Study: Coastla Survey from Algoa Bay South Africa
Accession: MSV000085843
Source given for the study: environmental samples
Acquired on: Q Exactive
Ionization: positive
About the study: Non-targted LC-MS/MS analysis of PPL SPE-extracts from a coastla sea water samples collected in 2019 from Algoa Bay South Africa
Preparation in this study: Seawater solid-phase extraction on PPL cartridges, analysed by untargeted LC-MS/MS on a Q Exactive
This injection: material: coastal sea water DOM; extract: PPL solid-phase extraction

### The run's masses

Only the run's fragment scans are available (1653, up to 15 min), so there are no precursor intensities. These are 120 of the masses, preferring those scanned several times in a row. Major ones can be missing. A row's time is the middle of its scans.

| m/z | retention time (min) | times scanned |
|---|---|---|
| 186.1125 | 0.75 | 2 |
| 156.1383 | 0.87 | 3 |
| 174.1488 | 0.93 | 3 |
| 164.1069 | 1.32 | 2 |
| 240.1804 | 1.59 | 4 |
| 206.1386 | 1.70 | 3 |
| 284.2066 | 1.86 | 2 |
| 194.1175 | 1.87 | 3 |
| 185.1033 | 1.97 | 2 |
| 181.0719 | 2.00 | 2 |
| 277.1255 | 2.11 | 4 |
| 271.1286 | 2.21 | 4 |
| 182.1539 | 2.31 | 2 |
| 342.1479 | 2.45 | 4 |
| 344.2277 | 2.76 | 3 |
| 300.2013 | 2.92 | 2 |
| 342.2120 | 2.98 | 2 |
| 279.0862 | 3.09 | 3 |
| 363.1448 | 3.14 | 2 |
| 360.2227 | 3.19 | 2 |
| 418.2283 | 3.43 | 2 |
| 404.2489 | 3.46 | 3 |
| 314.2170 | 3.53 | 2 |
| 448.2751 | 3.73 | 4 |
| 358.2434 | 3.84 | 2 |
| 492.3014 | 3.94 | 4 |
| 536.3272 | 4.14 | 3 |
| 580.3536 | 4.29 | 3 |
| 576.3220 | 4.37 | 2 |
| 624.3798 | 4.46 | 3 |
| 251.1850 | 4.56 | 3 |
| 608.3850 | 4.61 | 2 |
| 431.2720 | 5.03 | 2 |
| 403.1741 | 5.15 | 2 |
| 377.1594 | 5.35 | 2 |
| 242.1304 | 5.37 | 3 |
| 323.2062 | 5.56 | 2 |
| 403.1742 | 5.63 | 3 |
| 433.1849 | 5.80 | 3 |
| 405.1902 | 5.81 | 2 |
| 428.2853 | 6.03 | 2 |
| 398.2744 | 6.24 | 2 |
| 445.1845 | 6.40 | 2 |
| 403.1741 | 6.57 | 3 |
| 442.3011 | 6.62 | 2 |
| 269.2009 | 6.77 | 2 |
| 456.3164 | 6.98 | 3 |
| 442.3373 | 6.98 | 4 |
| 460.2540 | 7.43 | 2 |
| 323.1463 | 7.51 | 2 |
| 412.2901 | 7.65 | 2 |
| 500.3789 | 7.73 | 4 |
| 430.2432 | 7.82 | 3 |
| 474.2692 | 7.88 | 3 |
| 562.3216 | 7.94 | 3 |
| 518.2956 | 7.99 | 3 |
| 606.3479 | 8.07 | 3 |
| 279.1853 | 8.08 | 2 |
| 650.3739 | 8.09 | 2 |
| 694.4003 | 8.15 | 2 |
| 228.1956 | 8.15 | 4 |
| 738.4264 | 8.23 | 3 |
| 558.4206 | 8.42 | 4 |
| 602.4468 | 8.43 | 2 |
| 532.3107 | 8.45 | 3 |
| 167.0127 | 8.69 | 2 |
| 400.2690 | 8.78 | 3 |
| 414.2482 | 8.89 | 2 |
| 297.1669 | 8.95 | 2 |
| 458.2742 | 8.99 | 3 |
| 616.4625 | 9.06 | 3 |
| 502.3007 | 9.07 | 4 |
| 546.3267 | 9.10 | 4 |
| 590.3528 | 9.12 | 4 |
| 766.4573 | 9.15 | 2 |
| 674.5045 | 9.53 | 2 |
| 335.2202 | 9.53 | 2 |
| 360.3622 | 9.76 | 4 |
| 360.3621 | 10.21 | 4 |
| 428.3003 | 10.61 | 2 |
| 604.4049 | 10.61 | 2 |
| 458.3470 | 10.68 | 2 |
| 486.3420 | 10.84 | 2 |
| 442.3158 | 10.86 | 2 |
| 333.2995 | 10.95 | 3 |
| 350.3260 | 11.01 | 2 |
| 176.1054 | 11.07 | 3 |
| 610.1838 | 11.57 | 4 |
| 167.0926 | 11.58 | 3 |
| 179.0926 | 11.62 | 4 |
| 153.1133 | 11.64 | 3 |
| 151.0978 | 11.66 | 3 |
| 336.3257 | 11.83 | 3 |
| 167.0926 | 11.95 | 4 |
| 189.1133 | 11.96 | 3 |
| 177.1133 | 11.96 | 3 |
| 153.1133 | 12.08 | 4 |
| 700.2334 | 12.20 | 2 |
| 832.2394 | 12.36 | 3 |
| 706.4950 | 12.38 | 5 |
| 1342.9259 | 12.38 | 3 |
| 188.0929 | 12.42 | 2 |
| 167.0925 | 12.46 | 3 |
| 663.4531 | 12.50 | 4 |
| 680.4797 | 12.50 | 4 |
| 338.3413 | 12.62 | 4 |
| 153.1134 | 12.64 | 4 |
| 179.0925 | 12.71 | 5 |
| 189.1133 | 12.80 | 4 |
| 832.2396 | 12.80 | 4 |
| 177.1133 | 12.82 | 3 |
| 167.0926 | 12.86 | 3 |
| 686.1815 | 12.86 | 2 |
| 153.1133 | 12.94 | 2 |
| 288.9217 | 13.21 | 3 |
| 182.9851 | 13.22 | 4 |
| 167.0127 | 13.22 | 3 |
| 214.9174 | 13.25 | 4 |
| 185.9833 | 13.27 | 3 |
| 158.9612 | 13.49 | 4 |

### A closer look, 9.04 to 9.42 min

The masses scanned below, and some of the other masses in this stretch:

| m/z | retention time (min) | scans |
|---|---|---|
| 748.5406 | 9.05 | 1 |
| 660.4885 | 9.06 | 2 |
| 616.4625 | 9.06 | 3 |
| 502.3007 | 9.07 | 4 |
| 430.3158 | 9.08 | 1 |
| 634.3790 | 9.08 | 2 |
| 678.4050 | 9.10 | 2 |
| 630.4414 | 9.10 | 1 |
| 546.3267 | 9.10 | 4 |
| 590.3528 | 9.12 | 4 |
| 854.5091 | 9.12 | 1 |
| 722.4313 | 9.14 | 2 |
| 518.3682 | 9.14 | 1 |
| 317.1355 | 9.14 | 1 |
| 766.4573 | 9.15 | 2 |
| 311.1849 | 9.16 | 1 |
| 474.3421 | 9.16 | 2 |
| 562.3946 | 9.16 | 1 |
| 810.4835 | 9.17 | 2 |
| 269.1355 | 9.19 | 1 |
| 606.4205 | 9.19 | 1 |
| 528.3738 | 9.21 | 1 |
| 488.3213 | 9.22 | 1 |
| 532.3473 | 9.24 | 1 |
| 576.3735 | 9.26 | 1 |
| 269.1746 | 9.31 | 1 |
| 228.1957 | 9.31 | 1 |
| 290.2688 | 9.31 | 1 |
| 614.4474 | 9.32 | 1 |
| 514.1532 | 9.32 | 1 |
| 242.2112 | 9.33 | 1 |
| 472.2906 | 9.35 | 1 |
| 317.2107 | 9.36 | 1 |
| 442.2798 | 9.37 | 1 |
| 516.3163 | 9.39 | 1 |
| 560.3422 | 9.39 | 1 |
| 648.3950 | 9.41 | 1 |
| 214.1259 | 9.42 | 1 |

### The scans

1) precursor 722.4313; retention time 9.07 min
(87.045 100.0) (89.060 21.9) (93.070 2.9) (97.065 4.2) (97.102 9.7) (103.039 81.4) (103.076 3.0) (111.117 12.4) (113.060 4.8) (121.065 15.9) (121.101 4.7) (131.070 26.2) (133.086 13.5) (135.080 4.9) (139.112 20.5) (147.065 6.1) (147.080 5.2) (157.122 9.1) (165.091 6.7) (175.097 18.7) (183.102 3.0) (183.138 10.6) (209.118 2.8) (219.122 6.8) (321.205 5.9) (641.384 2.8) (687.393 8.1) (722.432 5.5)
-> Ranked ion formulas (unconfirmed): C35H64NO14+ 0.70. The first would be C35H60O14 as [M+NH4]+. Under C35H64NO14+: peaks explained: 219.122 C10H19O5+, 183.138 C11H19O2+, 175.097 C8H15O4+, 165.091 C10H13O2+, 157.122 C9H17O2+, 147.080 C10H11O+, 147.065 C6H11O4+, 139.112 C9H15O+, 135.080 C9H11O+, 133.086 C6H13O3+, 131.070 C6H11O3+, 121.101 C9H13+, 121.065 C8H9O+, 113.060 C6H9O2+, 111.117 C8H15+, 103.039 C4H7O3+, 97.102 C7H13+, 97.065 C6H9O+, 89.060 C4H9O2+, 87.045 C4H7O2+.

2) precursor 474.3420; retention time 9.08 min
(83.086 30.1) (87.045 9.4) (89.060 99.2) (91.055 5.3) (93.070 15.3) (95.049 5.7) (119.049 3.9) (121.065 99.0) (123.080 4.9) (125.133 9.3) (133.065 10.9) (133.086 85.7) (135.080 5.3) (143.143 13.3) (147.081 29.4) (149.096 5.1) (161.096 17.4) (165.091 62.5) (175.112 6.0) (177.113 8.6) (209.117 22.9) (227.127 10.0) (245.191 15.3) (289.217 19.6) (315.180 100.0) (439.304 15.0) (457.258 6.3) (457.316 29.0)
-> Ion C25H48NO7+, likely [M+NH4]+ of C25H44O7; structure open. (p = 0.94).
Fragment ions: 83.086 C6H11+ | 87.045 C4H7O2+ | 91.055 C7H7+ | 93.070 C7H9+ | 95.049 C6H7O+ | 121.065 C8H9O+ | 123.080 C8H11O+ | 125.133 C9H17+ | 133.065 C9H9O+ | 135.080 C9H11O+ | 143.143 C9H19O+ | 147.081 C10H11O+ | 149.096 C10H13O+ | 161.096 C11H13O+ | 165.091 C10H13O2+ | 175.112 C12H15O+ | 209.117 C12H17O3+ | 245.191 C17H25O+ | 315.180 C16H27O6+ (C9H21NO lost) | 457.316 C25H45O7+ (NH3 lost)

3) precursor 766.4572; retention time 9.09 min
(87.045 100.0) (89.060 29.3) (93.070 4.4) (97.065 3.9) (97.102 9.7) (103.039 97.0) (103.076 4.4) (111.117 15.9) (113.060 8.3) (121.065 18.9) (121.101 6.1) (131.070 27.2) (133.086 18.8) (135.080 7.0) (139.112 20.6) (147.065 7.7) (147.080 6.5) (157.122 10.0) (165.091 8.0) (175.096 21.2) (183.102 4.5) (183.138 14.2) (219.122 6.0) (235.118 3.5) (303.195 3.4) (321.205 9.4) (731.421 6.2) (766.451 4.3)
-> By mass alone: 157.122 C9H17O2+, 147.065 C6H11O4+, 139.112 C9H15O+, 133.086 C6H13O3+, 131.070 C6H11O3+, 121.101 C9H13+, 121.065 C8H9O+, 113.060 C6H9O2+, 111.117 C8H15+, 103.039 C4H7O3+, 97.102 C7H13+, 89.060 C4H9O2+, 87.045 C4H7O2+.

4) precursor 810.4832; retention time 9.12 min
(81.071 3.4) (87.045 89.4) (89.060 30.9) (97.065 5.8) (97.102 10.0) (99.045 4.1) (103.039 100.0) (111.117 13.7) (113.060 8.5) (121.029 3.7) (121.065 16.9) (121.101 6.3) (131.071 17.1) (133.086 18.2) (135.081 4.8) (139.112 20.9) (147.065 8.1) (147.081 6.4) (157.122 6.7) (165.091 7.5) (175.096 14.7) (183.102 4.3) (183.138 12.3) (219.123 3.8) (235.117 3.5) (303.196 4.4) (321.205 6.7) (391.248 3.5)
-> By mass alone: 165.091 C10H13O2+, 157.122 C9H17O2+, 147.065 C6H11O4+, 139.112 C9H15O+, 133.086 C6H13O3+, 131.071 C6H11O3+, 121.101 C9H13+, 121.065 C8H9O+, 113.060 C6H9O2+, 111.117 C8H15+, 103.039 C4H7O3+, 97.102 C7H13+, 97.065 C6H9O+, 89.060 C4H9O2+, 87.045 C4H7O2+.

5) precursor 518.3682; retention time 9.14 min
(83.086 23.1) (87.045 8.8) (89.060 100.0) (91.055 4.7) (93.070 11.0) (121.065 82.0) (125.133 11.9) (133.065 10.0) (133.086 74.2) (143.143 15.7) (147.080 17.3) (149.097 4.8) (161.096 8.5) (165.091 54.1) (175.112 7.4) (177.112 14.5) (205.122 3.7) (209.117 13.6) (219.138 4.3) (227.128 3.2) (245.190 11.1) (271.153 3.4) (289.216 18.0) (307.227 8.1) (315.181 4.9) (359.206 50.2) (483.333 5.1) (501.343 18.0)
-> Ion formula C27H52NO8+; adduct and structure open. (p = 1.00). Class: Benzene and substituted derivatives.
Fragment ions: 83.086 C6H11+ | 87.045 C4H7O2+ | 91.055 C7H7+ | 93.070 C7H9+ | 121.065 C8H9O+ | 125.133 C9H17+ | 133.065 C9H9O+ | 143.143 C9H19O+ | 147.080 C10H11O+ | 149.097 C10H13O+ | 161.096 C11H13O+ | 165.091 C10H13O2+ | 175.112 C12H15O+ | 209.117 C12H17O3+ | 219.138 C14H19O2+ | 245.190 C17H25O+ | 315.181 C16H27O6+ | 359.206 C18H31O7+ (C9H21NO lost) | 483.333 C27H47O7+ (H2O + NH3 lost) | 501.343 C27H49O8+ (NH3 lost)

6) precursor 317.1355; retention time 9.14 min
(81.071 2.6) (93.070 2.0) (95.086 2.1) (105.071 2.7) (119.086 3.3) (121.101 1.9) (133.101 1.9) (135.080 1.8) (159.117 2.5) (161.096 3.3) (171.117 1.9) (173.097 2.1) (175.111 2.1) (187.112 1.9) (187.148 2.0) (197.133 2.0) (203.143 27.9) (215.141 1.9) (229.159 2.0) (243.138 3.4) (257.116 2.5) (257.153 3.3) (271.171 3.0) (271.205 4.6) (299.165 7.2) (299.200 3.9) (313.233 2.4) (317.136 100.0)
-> Best ion formula, uncertain: C16H22NaO5+. (p = 0.63).
Fragment ions: 81.071 C6H9+ | 93.070 C7H9+ | 95.086 C7H11+ | 105.071 C8H9+ | 119.086 C9H11+ (C7H11NaO5 lost) | 121.101 C9H13+ (C7H9NaO5 lost) | 133.101 C10H13+ (C6H9NaO5 lost) | 135.080 C9H11O+ (C7H11NaO4 lost) | 159.117 C12H15+ (C4H7NaO5 lost) | 161.096 C11H13O+ (C5H9NaO4 lost) | 171.117 C13H15+ (C3H7NaO5 lost) | 173.097 C12H13O+ (C4H9NaO4 lost) | 175.111 C10H16NaO+ (C6H6O4 lost) | 187.112 C13H15O+ (C3H7NaO4 lost) | 187.148 C14H19+ (C2H3NaO5 lost) | 197.133 C15H17+ | 203.143 C14H19O+ (C2H3NaO4 lost) | 215.141 C13H20NaO+ (C3H2O4 lost) | 243.138 C16H19O2+ | 257.116 C14H18NaO3+ (C2H4O2 lost) | 317.136 precursor

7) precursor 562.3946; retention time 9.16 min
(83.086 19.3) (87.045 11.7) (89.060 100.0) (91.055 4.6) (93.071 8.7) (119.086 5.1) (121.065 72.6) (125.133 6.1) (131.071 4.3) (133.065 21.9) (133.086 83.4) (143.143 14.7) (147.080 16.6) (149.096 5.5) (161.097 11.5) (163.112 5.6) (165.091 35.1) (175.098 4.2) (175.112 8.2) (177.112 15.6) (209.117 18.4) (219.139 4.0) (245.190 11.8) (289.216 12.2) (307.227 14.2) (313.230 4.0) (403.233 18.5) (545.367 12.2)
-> Ion C29H56NO9+, likely [M+NH4]+ of C29H52O9; structure open. (p = 0.99).
Fragment ions: 83.086 C6H11+ | 87.045 C4H7O2+ | 89.060 C4H9O2+ | 91.055 C7H7+ | 93.071 C7H9+ | 119.086 C9H11+ | 121.065 C8H9O+ | 125.133 C9H17+ | 131.071 C6H11O3+ | 133.065 C9H9O+ | 133.086 C6H13O3+ | 143.143 C9H19O+ | 147.080 C10H11O+ | 149.096 C10H13O+ | 161.097 C11H13O+ | 163.112 C11H15O+ | 165.091 C10H13O2+ | 175.098 C8H15O4+ | 175.112 C12H15O+ | 177.112 C8H17O4+ | 209.117 C12H17O3+ | 245.190 C17H25O+ | 289.216 C19H29O2+ | 307.227 C19H31O3+ | 403.233 C20H35O8+ (C9H21NO lost)

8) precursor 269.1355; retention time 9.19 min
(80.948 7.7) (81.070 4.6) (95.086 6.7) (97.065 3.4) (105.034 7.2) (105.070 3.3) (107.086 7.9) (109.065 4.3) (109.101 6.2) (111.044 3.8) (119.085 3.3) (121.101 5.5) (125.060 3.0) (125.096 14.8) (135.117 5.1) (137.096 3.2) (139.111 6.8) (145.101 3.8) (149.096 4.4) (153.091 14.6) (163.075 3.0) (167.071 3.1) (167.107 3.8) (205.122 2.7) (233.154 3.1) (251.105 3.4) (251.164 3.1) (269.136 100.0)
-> By mass alone: 125.096 C8H13O+, 109.101 C8H13+, 107.086 C8H11+, 105.070 C8H9+, 97.065 C6H9O+, 95.086 C7H11+, 81.070 C6H9+.

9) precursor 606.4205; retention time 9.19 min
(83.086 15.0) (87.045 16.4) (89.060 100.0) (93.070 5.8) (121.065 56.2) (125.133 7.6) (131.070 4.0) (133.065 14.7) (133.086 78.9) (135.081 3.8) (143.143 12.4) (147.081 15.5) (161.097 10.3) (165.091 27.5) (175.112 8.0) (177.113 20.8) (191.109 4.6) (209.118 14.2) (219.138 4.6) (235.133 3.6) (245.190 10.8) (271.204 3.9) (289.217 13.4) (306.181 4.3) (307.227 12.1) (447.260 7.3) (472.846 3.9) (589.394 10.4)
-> Ion C31H60NO10+, likely [M+NH4]+ of C31H56O10; structure open. (p = 0.95).
Fragment ions: 83.086 C6H11+ | 87.045 C4H7O2+ | 89.060 C4H9O2+ | 93.070 C7H9+ | 121.065 C8H9O+ | 125.133 C9H17+ | 133.065 C9H9O+ | 133.086 C6H13O3+ | 143.143 C9H19O+ | 147.081 C10H11O+ | 161.097 C11H13O+ | 165.091 C10H13O2+ | 175.112 C12H15O+ | 177.113 C8H17O4+ | 209.118 C12H17O3+ | 219.138 C14H19O2+ | 245.190 C17H25O+ | 289.217 C19H29O2+ | 307.227 C19H31O3+ | 447.260 C22H39O9+ (C9H21NO lost)

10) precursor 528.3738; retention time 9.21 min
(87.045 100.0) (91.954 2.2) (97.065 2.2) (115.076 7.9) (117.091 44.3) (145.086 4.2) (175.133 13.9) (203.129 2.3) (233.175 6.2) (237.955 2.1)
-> Ion C25H54NO10+, likely [M+NH4]+ of C25H50O10; structure open. (p = 0.90).
Fragment ions: 87.045 C4H7O2+ | 115.076 C6H11O2+ | 117.091 C6H13O2+ | 145.086 C7H13O3+ | 175.133 C9H19O3+ | 233.175 C12H25O4+

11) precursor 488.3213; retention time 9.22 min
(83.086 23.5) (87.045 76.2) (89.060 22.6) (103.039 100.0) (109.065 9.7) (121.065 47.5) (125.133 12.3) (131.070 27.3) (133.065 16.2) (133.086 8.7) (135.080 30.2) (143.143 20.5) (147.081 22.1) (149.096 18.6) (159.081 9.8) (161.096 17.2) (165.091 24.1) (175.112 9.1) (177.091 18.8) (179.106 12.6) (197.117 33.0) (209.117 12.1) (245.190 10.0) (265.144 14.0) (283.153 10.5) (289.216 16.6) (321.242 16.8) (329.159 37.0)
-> Ion C25H46NO8+, likely [M+NH4]+ of C25H42O8; structure open. (p = 0.96).
Fragment ions: 83.086 C6H11+ | 87.045 C4H7O2+ | 89.060 C4H9O2+ | 103.039 C4H7O3+ | 109.065 C7H9O+ | 121.065 C8H9O+ | 125.133 C9H17+ | 131.070 C6H11O3+ | 133.065 C9H9O+ | 133.086 C6H13O3+ | 135.080 C9H11O+ | 143.143 C9H19O+ | 147.081 C10H11O+ | 149.096 C10H13O+ | 159.081 C11H11O+ | 161.096 C11H13O+ | 165.091 C10H13O2+ | 175.112 C12H15O+ | 177.091 C11H13O2+ | 179.106 C11H15O2+ | 197.117 C11H17O3+ | 209.117 C12H17O3+ | 245.190 C17H25O+ | 265.144 C15H21O4+ | 321.242 C20H33O3+ (C5H13NO5 lost)

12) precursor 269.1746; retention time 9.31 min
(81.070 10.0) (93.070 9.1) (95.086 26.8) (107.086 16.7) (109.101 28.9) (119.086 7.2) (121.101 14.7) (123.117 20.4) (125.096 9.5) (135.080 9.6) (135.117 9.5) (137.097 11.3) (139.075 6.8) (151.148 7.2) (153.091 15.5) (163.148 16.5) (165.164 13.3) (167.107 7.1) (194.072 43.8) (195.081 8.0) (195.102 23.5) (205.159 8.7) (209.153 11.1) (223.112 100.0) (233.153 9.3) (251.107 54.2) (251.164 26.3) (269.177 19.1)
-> Ion formula C15H25O4+; adduct and structure open. (p = 0.99).
Fragment ions: 81.070 C6H9+ (C9H16O4 lost) | 93.070 C7H9+ (C8H16O4 lost) | 95.086 C7H11+ (C8H14O4 lost) | 107.086 C8H11+ (C7H14O4 lost) | 109.101 C8H13+ (C7H12O4 lost) | 119.086 C9H11+ (C6H14O4 lost) | 121.101 C9H13+ (C6H12O4 lost) | 123.117 C9H15+ (C6H10O4 lost) | 125.096 C8H13O+ (C7H12O3 lost) | 135.080 C9H11O+ (C6H14O3 lost) | 135.117 C10H15+ (C5H10O4 lost) | 137.097 C9H13O+ (C6H12O3 lost) | 139.075 C8H11O2+ (C7H14O2 lost) | 151.148 C11H19+ (C4H6O4 lost) | 153.091 C9H13O2+ (C6H12O2 lost) | 163.148 C12H19+ (C3H6O4 lost) | 165.164 C12H21+ (C3H4O4 lost) | 167.107 C10H15O2+ (C5H10O2 lost) | 195.102 C11H15O3+ (C4H10O lost) | 205.159 C14H21O+ (CH2O2 + H2O lost) | 251.164 C15H23O3+ (H2O lost) | 269.177 precursor

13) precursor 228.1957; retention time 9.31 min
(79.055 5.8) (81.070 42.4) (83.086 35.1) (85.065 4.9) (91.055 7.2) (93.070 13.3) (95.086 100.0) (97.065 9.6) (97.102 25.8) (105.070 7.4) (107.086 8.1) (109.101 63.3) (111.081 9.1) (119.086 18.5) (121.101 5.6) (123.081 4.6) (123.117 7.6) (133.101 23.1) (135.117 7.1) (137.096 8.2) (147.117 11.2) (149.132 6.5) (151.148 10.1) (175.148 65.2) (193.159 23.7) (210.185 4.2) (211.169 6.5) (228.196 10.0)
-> Ion formula C13H26NO2+; adduct and structure open. (p = 1.00).
Fragment ions: 79.055 C6H7+ | 81.070 C6H9+ (C7H17NO2 lost) | 83.086 C6H11+ (C7H15NO2 lost) | 85.065 C5H9O+ (C8H17NO lost) | 91.055 C7H7+ | 93.070 C7H9+ | 95.086 C7H11+ (C6H15NO2 lost) | 97.065 C6H9O+ (C7H17NO lost) | 97.102 C7H13+ (C6H13NO2 lost) | 105.070 C8H9+ | 107.086 C8H11+ | 109.101 C8H13+ (C5H13NO2 lost) | 111.081 C7H11O+ (C6H15NO lost) | 119.086 C9H11+ | 121.101 C9H13+ | 123.081 C8H11O+ | 123.117 C9H15+ (C4H11NO2 lost) | 133.101 C10H13+ | 135.117 C10H15+ | 147.117 C11H15+ | 149.132 C11H17+ | 151.148 C11H19+ (C2H7NO2 lost) | 175.148 C13H19+ (2 H2O + NH3 lost) | 193.159 C13H21O+ (H2O + NH3 lost) | 210.185 C13H24NO+ (H2O lost) | 211.169 C13H23O2+ (NH3 lost) | 228.196 precursor

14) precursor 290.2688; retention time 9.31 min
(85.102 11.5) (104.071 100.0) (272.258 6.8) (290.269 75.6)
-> Ion formula C16H36NO3+; adduct and structure open. (p = 0.96).
Fragment ions: 85.102 C6H13+ | 104.071 C4H10NO2+ (C12H26O lost) | 272.258 C16H34NO2+ (H2O lost) | 290.269 precursor
Possible structures for C16H35NO3 [M+H]+ (probability): 0.08 2-[dodecoxy(2-hydroxyethyl)amino]ethanol, CCCCCCCCCCCCON(CCO)CCO | 0.04 CCCCCCCCCCCCOCC(N)(CO)CO (in silico) | 0.88 other

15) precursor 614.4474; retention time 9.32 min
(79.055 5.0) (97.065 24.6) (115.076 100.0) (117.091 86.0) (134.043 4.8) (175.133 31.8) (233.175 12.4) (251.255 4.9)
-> Ion C30H64NO11+, likely [M+NH4]+ of C30H60O11; structure open. (p = 0.94).
Fragment ions: 79.055 C6H7+ | 97.065 C6H9O+ | 115.076 C6H11O2+ | 117.091 C6H13O2+ | 175.133 C9H19O3+ | 233.175 C12H25O4+
Possible structures for C30H60O11 [M+NH4]+ (probability): 0.14 CC(O)COC(C)COC(C)COC(C)COC(C)COC(C)COC(C)COC(C)COC(C)COCC1CO1 (in silico) | 0.03 CC(CO)OCC(C)OCC(C)OCC(C)OCC(C)OCC(C)OCC(C)OCC(C)OCC(C)OCC1CO1 (in silico) | 0.83 other

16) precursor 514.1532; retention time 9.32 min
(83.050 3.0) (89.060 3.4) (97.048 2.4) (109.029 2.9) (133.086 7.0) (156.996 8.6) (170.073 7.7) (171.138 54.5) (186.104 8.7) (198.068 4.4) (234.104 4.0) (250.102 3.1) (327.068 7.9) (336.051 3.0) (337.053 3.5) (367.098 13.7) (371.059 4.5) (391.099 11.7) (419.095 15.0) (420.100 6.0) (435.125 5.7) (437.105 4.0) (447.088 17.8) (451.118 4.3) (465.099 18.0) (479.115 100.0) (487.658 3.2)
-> By mass alone: 171.138 C10H19O2+, 133.086 C6H13O3+.

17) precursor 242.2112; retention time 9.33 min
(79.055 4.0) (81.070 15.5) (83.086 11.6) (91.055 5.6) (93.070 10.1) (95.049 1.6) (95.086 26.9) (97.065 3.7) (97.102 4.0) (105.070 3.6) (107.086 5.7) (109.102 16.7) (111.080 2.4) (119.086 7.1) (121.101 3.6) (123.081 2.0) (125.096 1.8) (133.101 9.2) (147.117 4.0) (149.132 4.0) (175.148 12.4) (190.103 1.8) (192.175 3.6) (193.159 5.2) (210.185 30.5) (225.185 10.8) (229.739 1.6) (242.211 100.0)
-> Ion formula C14H28NO2+; adduct and structure open. (p = 1.00).
Fragment ions: 79.055 C6H7+ | 81.070 C6H9+ (C8H19NO2 lost) | 83.086 C6H11+ (C8H17NO2 lost) | 91.055 C7H7+ | 93.070 C7H9+ | 95.049 C6H7O+ | 95.086 C7H11+ (C7H17NO2 lost) | 97.065 C6H9O+ (C8H19NO lost) | 97.102 C7H13+ (C7H15NO2 lost) | 105.070 C8H9+ | 107.086 C8H11+ | 109.102 C8H13+ (C6H15NO2 lost) | 111.080 C7H11O+ (C7H17NO lost) | 119.086 C9H11+ | 121.101 C9H13+ | 123.081 C8H11O+ | 125.096 C8H13O+ (C6H15NO lost) | 133.101 C10H13+ | 147.117 C11H15+ | 149.132 C11H17+ | 175.148 C13H19+ | 192.175 C13H22N+ | 193.159 C13H21O+ | 210.185 C13H24NO+ (CH4O lost) | 225.185 C14H25O2+ (NH3 lost) | 242.211 precursor

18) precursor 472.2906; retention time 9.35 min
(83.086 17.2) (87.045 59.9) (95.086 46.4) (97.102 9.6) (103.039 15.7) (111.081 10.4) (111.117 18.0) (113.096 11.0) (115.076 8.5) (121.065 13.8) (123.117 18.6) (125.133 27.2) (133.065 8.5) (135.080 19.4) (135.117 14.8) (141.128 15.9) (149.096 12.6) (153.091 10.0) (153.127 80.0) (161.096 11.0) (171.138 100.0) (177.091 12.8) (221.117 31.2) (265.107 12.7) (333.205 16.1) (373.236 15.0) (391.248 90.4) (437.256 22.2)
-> Ion C24H42NO8+, likely [M+NH4]+ of C24H38O8; structure open. (p = 0.76).
Fragment ions: 83.086 C6H11+ | 87.045 C4H7O2+ | 95.086 C7H11+ | 97.102 C7H13+ | 103.039 C4H7O3+ | 111.081 C7H11O+ | 111.117 C8H15+ | 113.096 C7H13O+ | 115.076 C6H11O2+ | 121.065 C8H9O+ | 123.117 C9H15+ | 125.133 C9H17+ | 133.065 C9H9O+ | 135.080 C9H11O+ | 135.117 C10H15+ | 141.128 C9H17O+ | 149.096 C10H13O+ | 153.091 C9H13O2+ | 153.127 C10H17O+ | 161.096 C11H13O+ | 171.138 C10H19O2+ | 177.091 C11H13O2+ | 221.117 C13H17O3+ | 391.248 C23H35O5+

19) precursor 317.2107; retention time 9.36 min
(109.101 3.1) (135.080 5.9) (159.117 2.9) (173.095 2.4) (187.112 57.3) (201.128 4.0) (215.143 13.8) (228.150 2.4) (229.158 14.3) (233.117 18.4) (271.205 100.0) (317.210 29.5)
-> Ion formula C20H29O3+; adduct and structure open. (p = 1.00).
Fragment ions: 135.080 C9H11O+ (C11H18O2 lost) | 187.112 C13H15O+ (C7H14O2 lost) | 201.128 C14H17O+ (C6H12O2 lost) | 215.143 C15H19O+ (C5H10O2 lost) | 229.158 C16H21O+ (C4H8O2 lost) | 233.117 C14H17O3+ (C6H12 lost) | 271.205 C19H27O+ (CH2O2 lost) | 317.210 precursor

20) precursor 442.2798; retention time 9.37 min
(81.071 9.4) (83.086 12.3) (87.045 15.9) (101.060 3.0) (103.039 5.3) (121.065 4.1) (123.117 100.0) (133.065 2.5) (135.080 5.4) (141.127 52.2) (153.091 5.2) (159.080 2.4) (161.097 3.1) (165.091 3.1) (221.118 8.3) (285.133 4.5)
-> Ion C23H40NO7+, likely [M+NH4]+ of C23H36O7; structure open. (p = 0.75).
Fragment ions: 81.071 C6H9+ | 83.086 C6H11+ | 87.045 C4H7O2+ | 103.039 C4H7O3+ | 121.065 C8H9O+ | 123.117 C9H15+ | 135.080 C9H11O+ | 141.127 C9H17O+ | 153.091 C9H13O2+ | 221.118 C13H17O3+ | 285.133 C14H21O6+ (C9H19NO lost)

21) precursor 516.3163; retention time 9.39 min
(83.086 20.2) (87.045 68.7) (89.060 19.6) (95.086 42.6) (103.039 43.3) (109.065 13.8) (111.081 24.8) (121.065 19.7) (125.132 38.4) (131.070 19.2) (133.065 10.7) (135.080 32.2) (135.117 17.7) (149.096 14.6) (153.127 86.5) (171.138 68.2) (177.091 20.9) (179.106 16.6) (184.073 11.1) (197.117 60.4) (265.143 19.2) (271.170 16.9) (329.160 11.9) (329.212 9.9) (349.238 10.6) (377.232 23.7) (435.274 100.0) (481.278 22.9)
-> Ion C26H46NO9+, likely [M+NH4]+ of C26H42O9; structure open. (p = 0.79).
Fragment ions: 83.086 C6H11+ | 87.045 C4H7O2+ | 89.060 C4H9O2+ | 95.086 C7H11+ | 103.039 C4H7O3+ | 109.065 C7H9O+ | 111.081 C7H11O+ | 121.065 C8H9O+ | 125.132 C9H17+ | 131.070 C6H11O3+ | 133.065 C9H9O+ | 135.080 C9H11O+ | 135.117 C10H15+ | 149.096 C10H13O+ | 153.127 C10H17O+ | 171.138 C10H19O2+ | 177.091 C11H13O2+ | 179.106 C11H15O2+ | 197.117 C11H17O3+ | 265.143 C15H21O4+ | 271.170 C18H23O2+ | 329.160 C16H25O7+ (C10H21NO2 lost) | 349.238 C21H33O4+ (C5H13NO5 lost) | 435.274 C25H39O6+

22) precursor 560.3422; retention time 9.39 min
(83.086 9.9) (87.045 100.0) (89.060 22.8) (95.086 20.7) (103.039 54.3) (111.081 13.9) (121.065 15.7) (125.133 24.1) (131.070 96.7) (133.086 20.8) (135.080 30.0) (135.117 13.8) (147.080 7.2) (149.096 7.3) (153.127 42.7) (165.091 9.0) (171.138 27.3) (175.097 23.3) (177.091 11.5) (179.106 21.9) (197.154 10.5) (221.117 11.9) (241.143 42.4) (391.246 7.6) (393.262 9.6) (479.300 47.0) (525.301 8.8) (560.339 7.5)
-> Ion C28H50NO10+, likely [M+NH4]+ of C28H46O10; structure open. (p = 0.95).
Fragment ions: 83.086 C6H11+ | 87.045 C4H7O2+ | 89.060 C4H9O2+ | 95.086 C7H11+ | 103.039 C4H7O3+ | 111.081 C7H11O+ | 121.065 C8H9O+ | 125.133 C9H17+ | 131.070 C6H11O3+ | 133.086 C6H13O3+ | 135.080 C9H11O+ | 135.117 C10H15+ | 147.080 C10H11O+ | 149.096 C10H13O+ | 153.127 C10H17O+ | 165.091 C10H13O2+ | 171.138 C10H19O2+ | 175.097 C8H15O4+ | 177.091 C11H13O2+ | 179.106 C11H15O2+ | 197.154 C12H21O2+ | 221.117 C13H17O3+ | 241.143 C13H21O4+ | 479.300 C27H43O7+ | 560.339 precursor

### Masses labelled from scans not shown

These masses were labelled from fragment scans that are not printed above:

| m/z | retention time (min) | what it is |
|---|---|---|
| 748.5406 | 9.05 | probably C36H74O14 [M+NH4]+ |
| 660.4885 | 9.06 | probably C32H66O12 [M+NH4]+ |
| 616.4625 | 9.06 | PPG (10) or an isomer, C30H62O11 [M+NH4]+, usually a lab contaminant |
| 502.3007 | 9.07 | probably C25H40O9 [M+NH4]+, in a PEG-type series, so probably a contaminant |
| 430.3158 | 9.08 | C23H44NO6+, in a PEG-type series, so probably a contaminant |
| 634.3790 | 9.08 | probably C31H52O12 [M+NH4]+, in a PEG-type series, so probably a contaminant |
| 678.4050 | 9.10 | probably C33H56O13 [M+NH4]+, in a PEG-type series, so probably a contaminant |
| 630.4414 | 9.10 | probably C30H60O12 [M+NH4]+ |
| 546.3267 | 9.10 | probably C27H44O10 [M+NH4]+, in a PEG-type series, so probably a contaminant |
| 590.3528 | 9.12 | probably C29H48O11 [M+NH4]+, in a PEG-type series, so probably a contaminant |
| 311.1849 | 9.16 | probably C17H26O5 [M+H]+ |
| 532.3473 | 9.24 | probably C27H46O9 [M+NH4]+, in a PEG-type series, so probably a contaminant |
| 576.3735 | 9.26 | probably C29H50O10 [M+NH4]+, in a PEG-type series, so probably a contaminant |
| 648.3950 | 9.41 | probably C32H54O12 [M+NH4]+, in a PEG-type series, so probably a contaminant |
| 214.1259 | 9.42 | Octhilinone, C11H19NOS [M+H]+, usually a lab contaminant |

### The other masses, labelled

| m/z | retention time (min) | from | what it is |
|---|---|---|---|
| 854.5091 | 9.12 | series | likely an ethoxylated polymer, one of a series 44.026 Da apart in neutral mass |
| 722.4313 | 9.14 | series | likely an ethoxylated polymer, one of a series 44.026 Da apart in neutral mass |
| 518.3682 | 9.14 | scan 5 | C27H52NO8+, in a PEG-type series, so probably a contaminant |
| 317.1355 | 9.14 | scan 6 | tentatively C16H22NaO5+ |
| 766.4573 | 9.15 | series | likely an ethoxylated polymer, one of a series 44.026 Da apart in neutral mass |
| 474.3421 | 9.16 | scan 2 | probably C25H44O7 [M+NH4]+, in a PEG-type series, so probably a contaminant |
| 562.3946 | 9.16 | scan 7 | probably C29H52O9 [M+NH4]+, in a PEG-type series, so probably a contaminant |
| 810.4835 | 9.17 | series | likely an ethoxylated polymer, one of a series 44.026 Da apart in neutral mass |
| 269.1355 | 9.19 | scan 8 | unassigned |
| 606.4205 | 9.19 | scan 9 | probably C31H56O10 [M+NH4]+, in a PEG-type series, so probably a contaminant |
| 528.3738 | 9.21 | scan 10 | probably C25H50O10 [M+NH4]+ |
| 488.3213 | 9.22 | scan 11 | probably C25H42O8 [M+NH4]+, in a PEG-type series, so probably a contaminant |
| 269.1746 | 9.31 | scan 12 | C15H25O4+ |
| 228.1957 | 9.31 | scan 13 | C13H26NO2+ |
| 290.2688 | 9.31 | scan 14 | C16H36NO3+ |
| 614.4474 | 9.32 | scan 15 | probably C30H60O11 [M+NH4]+ |
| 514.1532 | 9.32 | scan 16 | unassigned |
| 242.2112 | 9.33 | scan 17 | C14H28NO2+ |
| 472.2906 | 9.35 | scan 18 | probably C24H38O8 [M+NH4]+, in a PEG-type series, so probably a contaminant |
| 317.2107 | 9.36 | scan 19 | C20H29O3+ |
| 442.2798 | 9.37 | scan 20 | probably C23H36O7 [M+NH4]+ |
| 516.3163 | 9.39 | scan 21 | probably C26H42O9 [M+NH4]+, in a PEG-type series, so probably a contaminant |
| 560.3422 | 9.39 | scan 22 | probably C28H46O10 [M+NH4]+, in a PEG-type series, so probably a contaminant |